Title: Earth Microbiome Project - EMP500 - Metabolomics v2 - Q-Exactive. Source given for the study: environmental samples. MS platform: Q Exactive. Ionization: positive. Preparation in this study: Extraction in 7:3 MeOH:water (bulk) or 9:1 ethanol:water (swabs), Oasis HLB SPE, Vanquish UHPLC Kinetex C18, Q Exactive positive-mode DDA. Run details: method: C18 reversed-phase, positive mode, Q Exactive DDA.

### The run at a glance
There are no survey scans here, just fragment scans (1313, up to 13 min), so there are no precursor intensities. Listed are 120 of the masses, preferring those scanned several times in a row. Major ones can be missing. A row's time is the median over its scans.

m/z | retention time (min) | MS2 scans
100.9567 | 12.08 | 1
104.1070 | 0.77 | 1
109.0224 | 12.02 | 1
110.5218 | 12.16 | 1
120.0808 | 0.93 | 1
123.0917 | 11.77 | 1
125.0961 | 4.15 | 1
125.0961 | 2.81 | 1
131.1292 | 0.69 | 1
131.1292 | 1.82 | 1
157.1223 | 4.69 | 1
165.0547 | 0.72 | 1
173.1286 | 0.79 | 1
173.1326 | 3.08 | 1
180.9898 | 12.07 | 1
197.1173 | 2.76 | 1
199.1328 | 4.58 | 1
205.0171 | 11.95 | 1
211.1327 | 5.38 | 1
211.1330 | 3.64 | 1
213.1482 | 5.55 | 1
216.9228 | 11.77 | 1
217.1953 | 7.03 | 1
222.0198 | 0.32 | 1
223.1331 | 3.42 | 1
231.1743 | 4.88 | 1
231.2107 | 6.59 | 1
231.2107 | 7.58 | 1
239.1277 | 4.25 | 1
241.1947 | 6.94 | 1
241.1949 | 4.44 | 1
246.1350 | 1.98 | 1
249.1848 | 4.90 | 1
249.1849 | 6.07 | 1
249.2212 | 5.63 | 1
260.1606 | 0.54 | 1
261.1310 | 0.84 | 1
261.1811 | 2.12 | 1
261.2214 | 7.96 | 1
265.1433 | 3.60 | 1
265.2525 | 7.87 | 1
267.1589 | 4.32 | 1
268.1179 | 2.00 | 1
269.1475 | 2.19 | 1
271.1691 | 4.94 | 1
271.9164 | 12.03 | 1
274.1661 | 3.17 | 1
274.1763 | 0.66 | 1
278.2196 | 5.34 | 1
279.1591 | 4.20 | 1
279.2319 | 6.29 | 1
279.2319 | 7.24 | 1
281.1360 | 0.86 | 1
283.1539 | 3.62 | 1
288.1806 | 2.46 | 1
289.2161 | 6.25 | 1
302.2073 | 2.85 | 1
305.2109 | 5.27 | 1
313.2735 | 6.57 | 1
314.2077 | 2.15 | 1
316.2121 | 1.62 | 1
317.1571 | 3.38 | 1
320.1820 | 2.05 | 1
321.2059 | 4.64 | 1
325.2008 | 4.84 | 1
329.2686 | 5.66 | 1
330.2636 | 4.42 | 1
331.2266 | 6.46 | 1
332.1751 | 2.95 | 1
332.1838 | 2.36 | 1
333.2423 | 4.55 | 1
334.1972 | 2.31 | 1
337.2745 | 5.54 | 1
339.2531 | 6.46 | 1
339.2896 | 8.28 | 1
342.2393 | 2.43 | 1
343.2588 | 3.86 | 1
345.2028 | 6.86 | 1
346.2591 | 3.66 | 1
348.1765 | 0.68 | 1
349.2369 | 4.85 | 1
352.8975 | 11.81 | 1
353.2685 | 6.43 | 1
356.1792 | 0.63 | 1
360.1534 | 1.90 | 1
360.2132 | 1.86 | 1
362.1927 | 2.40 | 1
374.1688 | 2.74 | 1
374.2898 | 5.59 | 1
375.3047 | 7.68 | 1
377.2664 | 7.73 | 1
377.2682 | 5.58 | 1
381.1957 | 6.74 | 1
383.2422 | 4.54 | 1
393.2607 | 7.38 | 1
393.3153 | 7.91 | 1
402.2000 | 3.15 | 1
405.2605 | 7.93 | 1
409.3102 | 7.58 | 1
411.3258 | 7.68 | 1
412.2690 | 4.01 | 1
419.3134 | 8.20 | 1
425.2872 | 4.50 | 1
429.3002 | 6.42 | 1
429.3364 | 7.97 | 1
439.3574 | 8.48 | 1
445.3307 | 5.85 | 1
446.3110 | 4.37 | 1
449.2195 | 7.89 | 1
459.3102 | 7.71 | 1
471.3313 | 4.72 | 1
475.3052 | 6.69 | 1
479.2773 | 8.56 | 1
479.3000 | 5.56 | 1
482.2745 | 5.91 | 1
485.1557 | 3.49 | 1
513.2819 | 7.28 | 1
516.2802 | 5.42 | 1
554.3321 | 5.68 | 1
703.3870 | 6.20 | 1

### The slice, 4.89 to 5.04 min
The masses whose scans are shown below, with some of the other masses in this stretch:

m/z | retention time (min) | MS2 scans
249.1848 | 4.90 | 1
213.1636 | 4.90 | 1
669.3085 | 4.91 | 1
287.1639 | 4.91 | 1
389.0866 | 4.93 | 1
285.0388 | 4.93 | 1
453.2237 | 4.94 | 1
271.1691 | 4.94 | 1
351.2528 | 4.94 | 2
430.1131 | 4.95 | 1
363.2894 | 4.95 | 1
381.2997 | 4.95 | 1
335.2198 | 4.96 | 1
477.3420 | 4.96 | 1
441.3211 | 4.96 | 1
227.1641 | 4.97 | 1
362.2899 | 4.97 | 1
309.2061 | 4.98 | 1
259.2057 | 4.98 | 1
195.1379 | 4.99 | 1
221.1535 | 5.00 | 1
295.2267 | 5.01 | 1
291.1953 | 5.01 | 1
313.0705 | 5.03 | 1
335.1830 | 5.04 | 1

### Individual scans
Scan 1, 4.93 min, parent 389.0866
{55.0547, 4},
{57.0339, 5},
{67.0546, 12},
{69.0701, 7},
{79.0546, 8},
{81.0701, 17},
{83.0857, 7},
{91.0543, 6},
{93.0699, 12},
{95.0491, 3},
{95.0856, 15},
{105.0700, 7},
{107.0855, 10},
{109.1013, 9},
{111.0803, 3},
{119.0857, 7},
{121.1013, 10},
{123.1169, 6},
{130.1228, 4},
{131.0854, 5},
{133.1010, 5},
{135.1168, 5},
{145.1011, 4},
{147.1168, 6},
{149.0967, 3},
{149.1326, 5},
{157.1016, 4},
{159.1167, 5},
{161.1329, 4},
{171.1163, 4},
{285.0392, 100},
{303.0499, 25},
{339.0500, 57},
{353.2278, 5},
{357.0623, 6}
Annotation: Ion formula C19H17O9+; adduct and structure open.
Peak formulas, by exact mass:
57.0339 = C3H5O+
67.0546 = C5H7+
69.0701 = C5H9+
79.0546 = C6H7+
81.0701 = C6H9+
91.0543 = C7H7+
93.0699 = C7H9+
95.0856 = C7H11+
105.0700 = C8H9+
107.0855 = C8H11+
119.0857 = C9H11+
131.0854 = C10H11+
145.1011 = C11H13+
285.0392 = C15H9O6+
303.0499 = C15H11O7+ (loss of C4H6O2)
339.0500 = C18H11O7+

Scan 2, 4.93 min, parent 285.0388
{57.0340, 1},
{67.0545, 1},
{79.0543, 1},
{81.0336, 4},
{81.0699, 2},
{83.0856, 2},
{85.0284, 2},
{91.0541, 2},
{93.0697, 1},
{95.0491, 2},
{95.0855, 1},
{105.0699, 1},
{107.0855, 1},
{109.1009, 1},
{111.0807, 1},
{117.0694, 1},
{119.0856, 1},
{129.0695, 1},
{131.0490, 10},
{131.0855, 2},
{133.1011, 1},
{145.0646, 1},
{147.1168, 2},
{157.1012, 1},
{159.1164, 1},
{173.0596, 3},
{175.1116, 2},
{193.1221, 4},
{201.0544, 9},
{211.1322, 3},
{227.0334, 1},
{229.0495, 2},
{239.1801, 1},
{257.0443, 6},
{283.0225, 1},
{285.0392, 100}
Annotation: Best ion formula, uncertain: C15H9O6+. A better scan would help confirm this.

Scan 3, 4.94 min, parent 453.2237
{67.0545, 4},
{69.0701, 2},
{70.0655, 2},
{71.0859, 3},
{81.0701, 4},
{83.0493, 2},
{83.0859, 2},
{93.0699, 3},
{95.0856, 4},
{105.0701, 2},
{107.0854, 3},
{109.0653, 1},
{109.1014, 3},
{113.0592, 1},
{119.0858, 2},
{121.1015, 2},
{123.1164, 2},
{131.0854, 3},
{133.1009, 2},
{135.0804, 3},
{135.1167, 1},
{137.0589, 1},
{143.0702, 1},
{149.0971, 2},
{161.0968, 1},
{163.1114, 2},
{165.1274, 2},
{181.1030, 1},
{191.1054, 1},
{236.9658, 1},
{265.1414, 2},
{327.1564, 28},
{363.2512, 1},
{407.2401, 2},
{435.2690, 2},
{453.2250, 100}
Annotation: Fragments with one fitting formula: 165.1274 C11H17O+, 163.1114 C11H15O+, 135.0804 C9H11O+, 131.0854 C10H11+, 123.1164 C9H15+, 119.0858 C9H11+, 109.1014 C8H13+, 107.0854 C8H11+, 105.0701 C8H9+, 95.0856 C7H11+, 93.0699 C7H9+, 83.0859 C6H11+, 83.0493 C5H7O+, 81.0701 C6H9+, 71.0859 C5H11+, 70.0655 C4H8N+, 69.0701 C5H9+, 67.0545 C5H7+.

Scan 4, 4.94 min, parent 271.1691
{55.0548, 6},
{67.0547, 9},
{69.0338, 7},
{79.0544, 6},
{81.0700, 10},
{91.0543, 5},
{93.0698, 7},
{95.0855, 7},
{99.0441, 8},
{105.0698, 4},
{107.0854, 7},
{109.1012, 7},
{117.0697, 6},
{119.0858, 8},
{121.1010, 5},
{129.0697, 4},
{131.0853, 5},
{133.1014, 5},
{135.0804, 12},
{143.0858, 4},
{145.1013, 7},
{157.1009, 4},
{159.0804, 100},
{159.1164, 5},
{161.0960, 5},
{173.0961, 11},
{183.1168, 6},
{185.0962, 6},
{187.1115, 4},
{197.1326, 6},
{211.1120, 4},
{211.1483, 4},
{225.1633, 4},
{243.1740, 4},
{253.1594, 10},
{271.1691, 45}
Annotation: Ion formula C18H23O2+; adduct and structure open.
Peak formulas, by exact mass:
55.0548 = C4H7+
67.0547 = C5H7+
69.0338 = C4H5O+
79.0544 = C6H7+
81.0700 = C6H9+
91.0543 = C7H7+
93.0698 = C7H9+
95.0855 = C7H11+
99.0441 = C5H7O2+
105.0698 = C8H9+
107.0854 = C8H11+
109.1012 = C8H13+
117.0697 = C9H9+
119.0858 = C9H11+
129.0697 = C10H9+
131.0853 = C10H11+
135.0804 = C9H11O+
143.0858 = C11H11+
145.1013 = C11H13+
159.0804 = C11H11O+
159.1164 = C12H15+
161.0960 = C11H13O+
173.0961 = C12H13O+ (loss of C6H10O)
183.1168 = C14H15+ (loss of C4H8O2)
185.0962 = C13H13O+ (loss of C5H10O)
197.1326 = C15H17+ (loss of C3H6O2)
211.1120 = C15H15O+ (loss of C3H8O)
211.1483 = C16H19+ (loss of C2H4O2)
225.1633 = C17H21+ (loss of CH2O2)
253.1594 = C18H21O+ (loss of H2O)
271.1691 = C18H23O2+ precursor

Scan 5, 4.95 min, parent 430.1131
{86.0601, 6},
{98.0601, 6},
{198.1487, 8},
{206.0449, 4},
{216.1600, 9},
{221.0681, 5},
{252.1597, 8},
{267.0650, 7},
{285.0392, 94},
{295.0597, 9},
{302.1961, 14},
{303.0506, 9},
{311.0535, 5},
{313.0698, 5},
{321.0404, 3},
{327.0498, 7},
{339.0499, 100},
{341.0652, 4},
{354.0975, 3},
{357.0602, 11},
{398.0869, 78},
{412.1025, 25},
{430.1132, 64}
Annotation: Ion formula C21H20NO9+; adduct and structure open.
Peak formulas, by exact mass:
86.0601 = C4H8NO+
98.0601 = C5H8NO+
267.0650 = C16H11O4+
285.0392 = C15H9O6+
295.0597 = C17H11O5+
303.0506 = C15H11O7+
313.0698 = C17H13O6+
327.0498 = C17H11O7+
339.0499 = C18H11O7+ (loss of C3H9NO2)
341.0652 = C18H13O7+ (loss of C3H7NO2)
357.0602 = C18H13O8+ (loss of C3H7NO)
398.0869 = C20H16NO8+ (loss of CH4O)
412.1025 = C21H18NO8+ (loss of H2O)
430.1132 = C21H20NO9+ precursor

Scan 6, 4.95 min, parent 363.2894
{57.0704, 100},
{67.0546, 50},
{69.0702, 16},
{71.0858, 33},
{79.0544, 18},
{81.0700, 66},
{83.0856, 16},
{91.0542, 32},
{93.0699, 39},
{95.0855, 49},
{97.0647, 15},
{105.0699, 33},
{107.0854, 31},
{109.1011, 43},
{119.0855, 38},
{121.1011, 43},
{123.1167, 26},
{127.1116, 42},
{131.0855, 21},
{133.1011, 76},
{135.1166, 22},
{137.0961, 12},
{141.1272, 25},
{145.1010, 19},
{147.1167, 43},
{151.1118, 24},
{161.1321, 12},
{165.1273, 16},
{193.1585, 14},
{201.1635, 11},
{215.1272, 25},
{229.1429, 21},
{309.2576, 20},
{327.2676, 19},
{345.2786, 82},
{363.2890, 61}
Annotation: A weak lead: FA 23:3;O2, C23H40O4, [M+H-H2O]+.
Peak formulas, by exact mass:
57.0704 = C4H9+
67.0546 = C5H7+
69.0702 = C5H9+
71.0858 = C5H11+
79.0544 = C6H7+
81.0700 = C6H9+
83.0856 = C6H11+
91.0542 = C7H7+
93.0699 = C7H9+
95.0855 = C7H11+
97.0647 = C6H9O+
105.0699 = C8H9+
107.0854 = C8H11+
109.1011 = C8H13+
119.0855 = C9H11+
123.1167 = C9H15+
127.1116 = C8H15O+
131.0855 = C10H11+
137.0961 = C9H13O+
141.1272 = C9H17O+
145.1010 = C11H13+
151.1118 = C10H15O+
161.1321 = C12H17+
165.1273 = C11H17O+
193.1585 = C13H21O+
201.1635 = C15H21+
309.2576 = C23H33+ (loss of 3 H2O)
327.2676 = C23H35O+ (loss of 2 H2O)
345.2786 = C23H37O2+ (loss of H2O)
363.2890 = C23H39O3+ precursor

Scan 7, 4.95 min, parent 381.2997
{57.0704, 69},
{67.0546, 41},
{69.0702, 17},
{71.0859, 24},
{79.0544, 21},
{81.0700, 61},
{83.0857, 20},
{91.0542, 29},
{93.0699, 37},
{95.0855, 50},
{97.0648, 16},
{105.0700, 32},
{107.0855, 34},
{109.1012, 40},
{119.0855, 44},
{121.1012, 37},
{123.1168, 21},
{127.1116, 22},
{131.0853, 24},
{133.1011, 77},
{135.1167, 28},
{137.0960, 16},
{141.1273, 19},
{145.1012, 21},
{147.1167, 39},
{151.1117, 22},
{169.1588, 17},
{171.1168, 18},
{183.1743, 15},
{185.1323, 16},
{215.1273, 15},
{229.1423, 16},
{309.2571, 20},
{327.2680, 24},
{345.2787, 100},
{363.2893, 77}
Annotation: Comes out with scan 6, and together they fit one molecule, C23H40O4, as [M+H-H2O]+ there and [M+H]+ here. So this ion is probably C23H41O4+.
Peak formulas, by exact mass:
57.0704 = C4H9+
67.0546 = C5H7+
69.0702 = C5H9+
71.0859 = C5H11+
79.0544 = C6H7+
81.0700 = C6H9+
83.0857 = C6H11+
91.0542 = C7H7+
93.0699 = C7H9+
95.0855 = C7H11+
97.0648 = C6H9O+
105.0700 = C8H9+
107.0855 = C8H11+
109.1012 = C8H13+
119.0855 = C9H11+
123.1168 = C9H15+
127.1116 = C8H15O+
131.0853 = C10H11+
137.0960 = C9H13O+
141.1273 = C9H17O+
145.1012 = C11H13+
151.1117 = C10H15O+
169.1588 = C11H21O+
171.1168 = C13H15+
183.1743 = C12H23O+
185.1323 = C14H17+
215.1273 = C11H19O4+
309.2571 = C23H33+
327.2680 = C23H35O+ (loss of 3 H2O)
345.2787 = C23H37O2+ (loss of 2 H2O)
363.2893 = C23H39O3+ (loss of H2O)

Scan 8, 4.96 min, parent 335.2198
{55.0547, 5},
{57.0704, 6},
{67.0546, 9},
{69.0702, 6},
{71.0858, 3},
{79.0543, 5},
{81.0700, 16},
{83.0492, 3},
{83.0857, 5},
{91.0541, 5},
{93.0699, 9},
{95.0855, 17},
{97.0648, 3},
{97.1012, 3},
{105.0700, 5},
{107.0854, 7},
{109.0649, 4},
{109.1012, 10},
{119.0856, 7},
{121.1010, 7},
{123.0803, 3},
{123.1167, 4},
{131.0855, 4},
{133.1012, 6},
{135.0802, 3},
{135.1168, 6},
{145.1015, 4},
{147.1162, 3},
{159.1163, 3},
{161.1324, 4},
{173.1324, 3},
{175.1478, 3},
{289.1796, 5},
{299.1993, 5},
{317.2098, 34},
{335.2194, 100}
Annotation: Best ion formula, uncertain: C18H32NaO4+. A better scan would help confirm this.
Peak formulas, by exact mass:
55.0547 = C4H7+
57.0704 = C4H9+
67.0546 = C5H7+
69.0702 = C5H9+
71.0858 = C5H11+
79.0543 = C6H7+
81.0700 = C6H9+
83.0492 = C5H7O+
83.0857 = C6H11+
91.0541 = C7H7+
93.0699 = C7H9+
95.0855 = C7H11+
97.0648 = C6H9O+
97.1012 = C7H13+
105.0700 = C8H9+
107.0854 = C8H11+
109.0649 = C7H9O+
109.1012 = C8H13+
119.0856 = C9H11+
123.0803 = C8H11O+
123.1167 = C9H15+
131.0855 = C10H11+
135.0802 = C9H11O+
145.1015 = C11H13+
159.1163 = C12H15+
161.1324 = C12H17+
173.1324 = C13H17+
175.1478 = C13H19+
335.2194 = C18H32NaO4+ precursor

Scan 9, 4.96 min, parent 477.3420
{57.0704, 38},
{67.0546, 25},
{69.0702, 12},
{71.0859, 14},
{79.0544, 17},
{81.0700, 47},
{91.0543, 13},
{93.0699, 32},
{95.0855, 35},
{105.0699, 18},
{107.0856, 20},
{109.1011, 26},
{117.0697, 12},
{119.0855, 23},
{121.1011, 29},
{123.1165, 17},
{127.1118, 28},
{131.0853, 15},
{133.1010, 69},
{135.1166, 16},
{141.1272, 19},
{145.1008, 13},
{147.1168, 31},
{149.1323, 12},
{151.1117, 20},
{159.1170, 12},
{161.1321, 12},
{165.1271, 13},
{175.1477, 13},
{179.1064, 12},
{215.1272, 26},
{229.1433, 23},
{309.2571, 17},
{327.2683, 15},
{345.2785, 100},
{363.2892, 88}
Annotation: C25H49O8+; most likely C25H48O8 as [M+H]+. No structure assigned.
Chance of each structure for C25H48O8 [M+H]+:
38% Tetrasclerol A, CCCCCCCCC(O)C(O)CCC(O)C(O)CCCC(CCCCC(=O)O)OC(C)=O
3% CCCCCCCC(O)C(O)CCC(O)C(O)CCCCC(CCCCC(=O)O)OC(C)=O (in silico)
59% not listed
Peak formulas, by exact mass:
57.0704 = C4H9+
67.0546 = C5H7+
69.0702 = C5H9+
71.0859 = C5H11+
79.0544 = C6H7+
81.0700 = C6H9+
91.0543 = C7H7+
93.0699 = C7H9+
95.0855 = C7H11+
105.0699 = C8H9+
107.0856 = C8H11+
109.1011 = C8H13+
117.0697 = C9H9+
119.0855 = C9H11+
123.1165 = C9H15+
127.1118 = C8H15O+
131.0853 = C10H11+
141.1272 = C9H17O+
145.1008 = C11H13+
149.1323 = C11H17+
151.1117 = C10H15O+
159.1170 = C12H15+
161.1321 = C12H17+
165.1271 = C11H17O+
175.1477 = C13H19+
179.1064 = C11H15O2+
215.1272 = C11H19O4+
229.1433 = C12H21O4+
327.2683 = C23H35O+
345.2785 = C23H37O2+
363.2892 = C23H39O3+

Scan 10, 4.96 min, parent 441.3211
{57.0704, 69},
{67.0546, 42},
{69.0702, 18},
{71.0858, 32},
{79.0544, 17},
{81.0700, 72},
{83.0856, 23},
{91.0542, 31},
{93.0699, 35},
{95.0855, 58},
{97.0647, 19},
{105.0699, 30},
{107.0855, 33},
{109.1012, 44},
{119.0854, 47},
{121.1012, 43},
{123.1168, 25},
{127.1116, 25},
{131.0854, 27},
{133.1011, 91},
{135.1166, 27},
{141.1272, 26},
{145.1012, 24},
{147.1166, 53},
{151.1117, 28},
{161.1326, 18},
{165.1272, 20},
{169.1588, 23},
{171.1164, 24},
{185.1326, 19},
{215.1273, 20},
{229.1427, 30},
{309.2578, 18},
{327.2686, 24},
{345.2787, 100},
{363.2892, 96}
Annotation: Appears at about the same time as scan 9, and together they fit one molecule, C25H48O8, as [M+H]+ there and [M+H-2H2O]+ here. So this ion is probably C25H45O6+.
Peak formulas, by exact mass:
57.0704 = C4H9+
67.0546 = C5H7+
69.0702 = C5H9+
71.0858 = C5H11+
79.0544 = C6H7+
81.0700 = C6H9+
83.0856 = C6H11+
91.0542 = C7H7+
93.0699 = C7H9+
95.0855 = C7H11+
97.0647 = C6H9O+
105.0699 = C8H9+
107.0855 = C8H11+
109.1012 = C8H13+
119.0854 = C9H11+
123.1168 = C9H15+
127.1116 = C8H15O+
131.0854 = C10H11+
141.1272 = C9H17O+
145.1012 = C11H13+
151.1117 = C10H15O+
161.1326 = C12H17+
165.1272 = C11H17O+
169.1588 = C11H21O+
171.1164 = C13H15+
185.1326 = C14H17+
215.1273 = C11H19O4+
229.1427 = C12H21O4+
309.2578 = C23H33+
327.2686 = C23H35O+
345.2787 = C23H37O2+
363.2892 = C23H39O3+ (loss of C2H6O3)

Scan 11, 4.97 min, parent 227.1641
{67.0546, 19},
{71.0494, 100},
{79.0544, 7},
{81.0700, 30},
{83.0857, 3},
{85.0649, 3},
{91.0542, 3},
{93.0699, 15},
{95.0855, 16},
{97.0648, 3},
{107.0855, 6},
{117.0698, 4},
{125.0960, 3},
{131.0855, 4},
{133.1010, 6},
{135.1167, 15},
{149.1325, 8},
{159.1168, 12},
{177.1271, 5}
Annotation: Ion formula C13H23O3+; adduct and structure open. Class: Fatty Acyls.
Peak formulas, by exact mass:
67.0546 = C5H7+
71.0494 = C4H7O+
79.0544 = C6H7+
81.0700 = C6H9+
93.0699 = C7H9+
95.0855 = C7H11+
107.0855 = C8H11+
117.0698 = C9H9+
131.0855 = C10H11+
149.1325 = C11H17+ (loss of C2H6O3)
159.1168 = C12H15+
177.1271 = C12H17O+

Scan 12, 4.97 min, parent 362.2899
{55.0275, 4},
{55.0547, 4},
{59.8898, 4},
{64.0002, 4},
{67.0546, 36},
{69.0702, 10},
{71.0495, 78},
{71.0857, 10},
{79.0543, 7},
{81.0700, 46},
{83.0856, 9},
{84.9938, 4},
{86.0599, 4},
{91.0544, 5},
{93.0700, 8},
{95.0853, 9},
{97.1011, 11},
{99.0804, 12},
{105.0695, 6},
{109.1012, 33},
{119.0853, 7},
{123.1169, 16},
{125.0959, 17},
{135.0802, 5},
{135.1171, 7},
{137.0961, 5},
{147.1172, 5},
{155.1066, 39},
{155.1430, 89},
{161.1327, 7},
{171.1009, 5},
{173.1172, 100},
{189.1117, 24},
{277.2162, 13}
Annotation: A weak lead: FA 19:1;O3, C19H36O5, [M+NH4]+.
Peak formulas, by exact mass:
55.0547 = C4H7+
67.0546 = C5H7+
69.0702 = C5H9+
71.0495 = C4H7O+
71.0857 = C5H11+
79.0543 = C6H7+
81.0700 = C6H9+
83.0856 = C6H11+
91.0544 = C7H7+
93.0700 = C7H9+
95.0853 = C7H11+
97.1011 = C7H13+
99.0804 = C6H11O+
105.0695 = C8H9+
109.1012 = C8H13+
119.0853 = C9H11+
123.1169 = C9H15+
125.0959 = C8H13O+
135.0802 = C9H11O+
137.0961 = C9H13O+
155.1066 = C9H15O2+
155.1430 = C10H19O+
161.1327 = C12H17+
171.1009 = C9H15O3+
173.1172 = C9H17O3+
189.1117 = C9H17O4+
277.2162 = C18H29O2+

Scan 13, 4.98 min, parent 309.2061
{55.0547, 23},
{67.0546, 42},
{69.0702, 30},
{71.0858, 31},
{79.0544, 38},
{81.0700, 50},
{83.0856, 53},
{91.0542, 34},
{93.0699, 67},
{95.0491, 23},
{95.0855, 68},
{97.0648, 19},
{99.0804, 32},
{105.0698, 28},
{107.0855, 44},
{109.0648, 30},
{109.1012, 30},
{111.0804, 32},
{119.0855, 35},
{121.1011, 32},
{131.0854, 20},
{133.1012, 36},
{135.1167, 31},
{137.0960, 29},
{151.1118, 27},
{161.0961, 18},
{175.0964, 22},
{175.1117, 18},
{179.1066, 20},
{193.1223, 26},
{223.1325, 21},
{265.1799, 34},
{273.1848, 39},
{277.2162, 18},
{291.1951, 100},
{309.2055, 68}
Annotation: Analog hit: FA 18:3;O2 | [M+H-H2O]+ | delta +15.9949 | +O. Ion formula C18H29O4+. Likely change: an extra oxygen (hydroxylated or oxidized form). The scaffold is a hypothesis.
Peak formulas, by exact mass:
55.0547 = C4H7+
67.0546 = C5H7+
69.0702 = C5H9+
79.0544 = C6H7+
81.0700 = C6H9+
83.0856 = C6H11+
91.0542 = C7H7+
93.0699 = C7H9+
95.0491 = C6H7O+
95.0855 = C7H11+
97.0648 = C6H9O+
99.0804 = C6H11O+
105.0698 = C8H9+
107.0855 = C8H11+
109.0648 = C7H9O+
109.1012 = C8H13+
111.0804 = C7H11O+
119.0855 = C9H11+
131.0854 = C10H11+
137.0960 = C9H13O+
151.1118 = C10H15O+
161.0961 = C11H13O+
175.1117 = C12H15O+
179.1066 = C11H15O2+
193.1223 = C12H17O2+
291.1951 = C18H27O3+ (loss of H2O)
309.2055 = C18H29O4+ precursor

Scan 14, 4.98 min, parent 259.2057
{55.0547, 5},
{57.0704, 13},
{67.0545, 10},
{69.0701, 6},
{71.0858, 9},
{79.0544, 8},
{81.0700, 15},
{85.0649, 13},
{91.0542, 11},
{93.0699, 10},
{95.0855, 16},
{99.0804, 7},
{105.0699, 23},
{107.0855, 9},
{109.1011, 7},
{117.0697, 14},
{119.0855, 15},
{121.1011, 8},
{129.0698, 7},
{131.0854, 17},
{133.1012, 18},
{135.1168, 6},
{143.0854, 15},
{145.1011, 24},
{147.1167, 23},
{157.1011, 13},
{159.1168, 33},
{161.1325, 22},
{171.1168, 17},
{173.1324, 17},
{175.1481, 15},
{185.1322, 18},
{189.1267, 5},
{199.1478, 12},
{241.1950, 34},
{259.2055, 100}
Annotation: Ion formula C18H27O+; adduct and structure open.
Peak formulas, by exact mass:
55.0547 = C4H7+
57.0704 = C4H9+
67.0545 = C5H7+
69.0701 = C5H9+
71.0858 = C5H11+
79.0544 = C6H7+
81.0700 = C6H9+
85.0649 = C5H9O+
91.0542 = C7H7+
93.0699 = C7H9+
95.0855 = C7H11+
99.0804 = C6H11O+
105.0699 = C8H9+
107.0855 = C8H11+
109.1011 = C8H13+
117.0697 = C9H9+
119.0855 = C9H11+
129.0698 = C10H9+
131.0854 = C10H11+
143.0854 = C11H11+
145.1011 = C11H13+
157.1011 = C12H13+
159.1168 = C12H15+
161.1325 = C12H17+ (loss of C6H10O)
171.1168 = C13H15+ (loss of C5H12O)
173.1324 = C13H17+ (loss of C5H10O)
175.1481 = C13H19+ (loss of C5H8O)
185.1322 = C14H17+ (loss of C4H10O)
189.1267 = C13H17O+ (loss of C5H10)
199.1478 = C15H19+ (loss of C3H8O)
241.1950 = C18H25+ (loss of H2O)
259.2055 = C18H27O+ precursor

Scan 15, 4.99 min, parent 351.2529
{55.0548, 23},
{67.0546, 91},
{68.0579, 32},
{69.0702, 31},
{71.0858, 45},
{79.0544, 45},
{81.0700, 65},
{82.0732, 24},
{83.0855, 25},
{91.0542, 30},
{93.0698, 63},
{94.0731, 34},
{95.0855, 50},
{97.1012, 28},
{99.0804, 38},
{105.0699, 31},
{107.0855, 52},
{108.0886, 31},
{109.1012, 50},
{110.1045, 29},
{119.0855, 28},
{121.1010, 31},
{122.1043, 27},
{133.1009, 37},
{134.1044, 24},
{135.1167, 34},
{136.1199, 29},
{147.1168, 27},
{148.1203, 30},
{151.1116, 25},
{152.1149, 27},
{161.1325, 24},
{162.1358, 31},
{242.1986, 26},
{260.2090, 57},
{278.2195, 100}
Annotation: C21H35O4+; most likely C21H34O4 as [M+H]+. No structure assigned.
Peak formulas, by exact mass:
55.0548 = C4H7+
67.0546 = C5H7+
69.0702 = C5H9+
71.0858 = C5H11+
79.0544 = C6H7+
81.0700 = C6H9+
83.0855 = C6H11+
91.0542 = C7H7+
93.0698 = C7H9+
95.0855 = C7H11+
97.1012 = C7H13+
99.0804 = C6H11O+
105.0699 = C8H9+
107.0855 = C8H11+
109.1012 = C8H13+
119.0855 = C9H11+
151.1116 = C10H15O+
161.1325 = C12H17+

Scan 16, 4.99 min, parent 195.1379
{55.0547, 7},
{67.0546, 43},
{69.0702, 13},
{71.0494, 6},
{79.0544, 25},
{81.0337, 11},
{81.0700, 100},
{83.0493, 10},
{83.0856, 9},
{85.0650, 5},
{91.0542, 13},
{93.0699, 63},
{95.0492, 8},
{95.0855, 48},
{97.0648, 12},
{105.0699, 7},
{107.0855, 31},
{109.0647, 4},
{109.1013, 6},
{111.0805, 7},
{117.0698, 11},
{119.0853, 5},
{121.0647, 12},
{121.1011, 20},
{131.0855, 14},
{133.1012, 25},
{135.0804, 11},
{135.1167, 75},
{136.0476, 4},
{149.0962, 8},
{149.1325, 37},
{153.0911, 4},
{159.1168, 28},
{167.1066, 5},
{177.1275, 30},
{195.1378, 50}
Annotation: Ion formula C12H19O2+; adduct and structure open.
Peak formulas, by exact mass:
55.0547 = C4H7+
67.0546 = C5H7+
69.0702 = C5H9+
71.0494 = C4H7O+
79.0544 = C6H7+
81.0337 = C5H5O+
81.0700 = C6H9+
83.0493 = C5H7O+
83.0856 = C6H11+
85.0650 = C5H9O+
91.0542 = C7H7+
93.0699 = C7H9+
95.0492 = C6H7O+
95.0855 = C7H11+
97.0648 = C6H9O+ (loss of C6H10O)
105.0699 = C8H9+ (loss of C4H10O2)
107.0855 = C8H11+ (loss of C4H8O2)
109.0647 = C7H9O+ (loss of C5H10O)
109.1013 = C8H13+ (loss of C4H6O2)
111.0805 = C7H11O+ (loss of C5H8O)
117.0698 = C9H9+
119.0853 = C9H11+ (loss of C3H8O2)
121.0647 = C8H9O+ (loss of C4H10O)
131.0855 = C10H11+
135.0804 = C9H11O+ (loss of C3H8O)
149.0962 = C10H13O+ (loss of C2H6O)
149.1325 = C11H17+ (loss of CH2O2)
159.1168 = C12H15+ (loss of 2 H2O)
167.1066 = C10H15O2+ (loss of C2H4)
177.1275 = C12H17O+ (loss of H2O)
195.1378 = C12H19O2+ precursor

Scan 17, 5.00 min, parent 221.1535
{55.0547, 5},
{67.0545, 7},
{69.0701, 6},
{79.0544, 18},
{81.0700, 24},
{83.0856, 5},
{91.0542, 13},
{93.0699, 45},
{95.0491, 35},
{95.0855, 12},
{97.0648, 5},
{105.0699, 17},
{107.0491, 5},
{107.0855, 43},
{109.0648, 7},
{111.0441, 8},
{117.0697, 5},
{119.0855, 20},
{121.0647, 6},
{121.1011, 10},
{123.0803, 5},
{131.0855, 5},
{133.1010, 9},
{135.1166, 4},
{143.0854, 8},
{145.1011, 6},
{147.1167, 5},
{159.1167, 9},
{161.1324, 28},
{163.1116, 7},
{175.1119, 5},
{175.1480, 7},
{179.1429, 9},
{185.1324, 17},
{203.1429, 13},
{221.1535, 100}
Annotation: Ion formula C14H21O2+; adduct and structure open.
Peak formulas, by exact mass:
55.0547 = C4H7+
67.0545 = C5H7+
69.0701 = C5H9+
79.0544 = C6H7+
81.0700 = C6H9+
83.0856 = C6H11+
91.0542 = C7H7+
93.0699 = C7H9+
95.0491 = C6H7O+
95.0855 = C7H11+
97.0648 = C6H9O+
105.0699 = C8H9+
107.0491 = C7H7O+
107.0855 = C8H11+
109.0648 = C7H9O+
111.0441 = C6H7O2+
117.0697 = C9H9+
119.0855 = C9H11+
121.0647 = C8H9O+
123.0803 = C8H11O+ (loss of C6H10O)
131.0855 = C10H11+ (loss of C4H10O2)
143.0854 = C11H11+
145.1011 = C11H13+ (loss of C3H8O2)
159.1167 = C12H15+ (loss of C2H6O2)
161.1324 = C12H17+ (loss of C2H4O2)
163.1116 = C11H15O+ (loss of C3H6O)
175.1119 = C12H15O+ (loss of C2H6O)
175.1480 = C13H19+ (loss of CH2O2)
179.1429 = C12H19O+ (loss of C2H2O)
185.1324 = C14H17+ (loss of 2 H2O)
203.1429 = C14H19O+ (loss of H2O)
221.1535 = C14H21O2+ precursor

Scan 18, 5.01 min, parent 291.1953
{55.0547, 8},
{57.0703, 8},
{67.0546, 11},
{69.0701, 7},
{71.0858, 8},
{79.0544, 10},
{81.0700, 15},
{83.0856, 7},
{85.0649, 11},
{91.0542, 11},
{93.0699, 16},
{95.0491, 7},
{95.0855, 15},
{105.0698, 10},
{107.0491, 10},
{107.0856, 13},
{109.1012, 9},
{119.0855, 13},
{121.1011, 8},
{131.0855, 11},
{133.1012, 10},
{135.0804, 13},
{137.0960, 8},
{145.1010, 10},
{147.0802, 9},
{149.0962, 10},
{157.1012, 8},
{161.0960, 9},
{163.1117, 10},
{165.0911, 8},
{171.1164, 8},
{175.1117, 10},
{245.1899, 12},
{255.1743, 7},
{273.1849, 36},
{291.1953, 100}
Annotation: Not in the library, but it fragments like FA 18:4 offset by +13.9793 = +O -H2. Formula C18H26O3, [M+H]+. Likely change: CH2 oxidized to a carbonyl. The link is tentative.
Peak formulas, by exact mass:
55.0547 = C4H7+
57.0703 = C4H9+
67.0546 = C5H7+
69.0701 = C5H9+
71.0858 = C5H11+
79.0544 = C6H7+
81.0700 = C6H9+
83.0856 = C6H11+
85.0649 = C5H9O+
91.0542 = C7H7+
93.0699 = C7H9+
95.0491 = C6H7O+
95.0855 = C7H11+
105.0698 = C8H9+
107.0491 = C7H7O+
107.0856 = C8H11+
109.1012 = C8H13+
119.0855 = C9H11+
131.0855 = C10H11+
135.0804 = C9H11O+
137.0960 = C9H13O+
145.1010 = C11H13+
147.0802 = C10H11O+
149.0962 = C10H13O+
161.0960 = C11H13O+
163.1117 = C11H15O+
165.0911 = C10H13O2+
171.1164 = C13H15+
175.1117 = C12H15O+
273.1849 = C18H25O2+ (loss of H2O)
291.1953 = C18H27O3+ precursor

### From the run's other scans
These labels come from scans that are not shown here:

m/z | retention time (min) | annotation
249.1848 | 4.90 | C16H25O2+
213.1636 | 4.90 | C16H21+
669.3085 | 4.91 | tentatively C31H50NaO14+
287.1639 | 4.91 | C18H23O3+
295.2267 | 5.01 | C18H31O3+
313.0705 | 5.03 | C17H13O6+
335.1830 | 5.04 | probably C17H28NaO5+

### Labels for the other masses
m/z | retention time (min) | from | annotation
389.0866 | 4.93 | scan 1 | C19H17O9+
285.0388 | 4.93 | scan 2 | tentatively C15H9O6+
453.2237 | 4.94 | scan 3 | unassigned
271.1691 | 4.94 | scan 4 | C18H23O2+
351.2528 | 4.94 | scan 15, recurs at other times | probably C21H34O4 [M+H]+ (perhaps background, or a peak's tail)
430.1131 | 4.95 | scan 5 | C21H20NO9+
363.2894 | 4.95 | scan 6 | tentatively FA 23:3;O2, C23H40O4 [M+H-H2O]+
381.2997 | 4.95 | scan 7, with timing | probably [M+H]+ of the molecule that gives 363.2894 (tentatively FA 23:3;O2)
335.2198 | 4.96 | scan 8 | tentatively C18H32NaO4+
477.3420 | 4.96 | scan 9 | probably C25H48O8 [M+H]+
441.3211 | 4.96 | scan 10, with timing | probably [M+H-2H2O]+ of the molecule that gives 477.3420 (C25H48O8)
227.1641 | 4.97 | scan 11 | C13H23O3+
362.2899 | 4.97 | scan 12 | tentatively FA 19:1;O3, C19H36O5 [M+NH4]+
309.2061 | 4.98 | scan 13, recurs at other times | C18H29O4+ (perhaps background, or a peak's tail)
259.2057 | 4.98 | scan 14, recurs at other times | C18H27O+ (perhaps background, or a peak's tail)
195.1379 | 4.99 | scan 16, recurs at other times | C12H19O2+ (perhaps background, or a peak's tail)
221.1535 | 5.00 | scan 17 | C14H21O2+
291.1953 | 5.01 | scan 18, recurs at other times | probably C18H26O3 [M+H]+ (perhaps background, or a peak's tail)

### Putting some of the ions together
- At 4.95 min, 2 masses probably come from one molecule, tentatively FA 23:3;O2 (C23H40O4): 363.2894 [M+H-H2O]+ and 381.2997 [M+H]+.
- At 4.96 min, 2 masses probably come from one molecule, C25H48O8: 477.3420 [M+H]+ and 441.3211 [M+H-2H2O]+.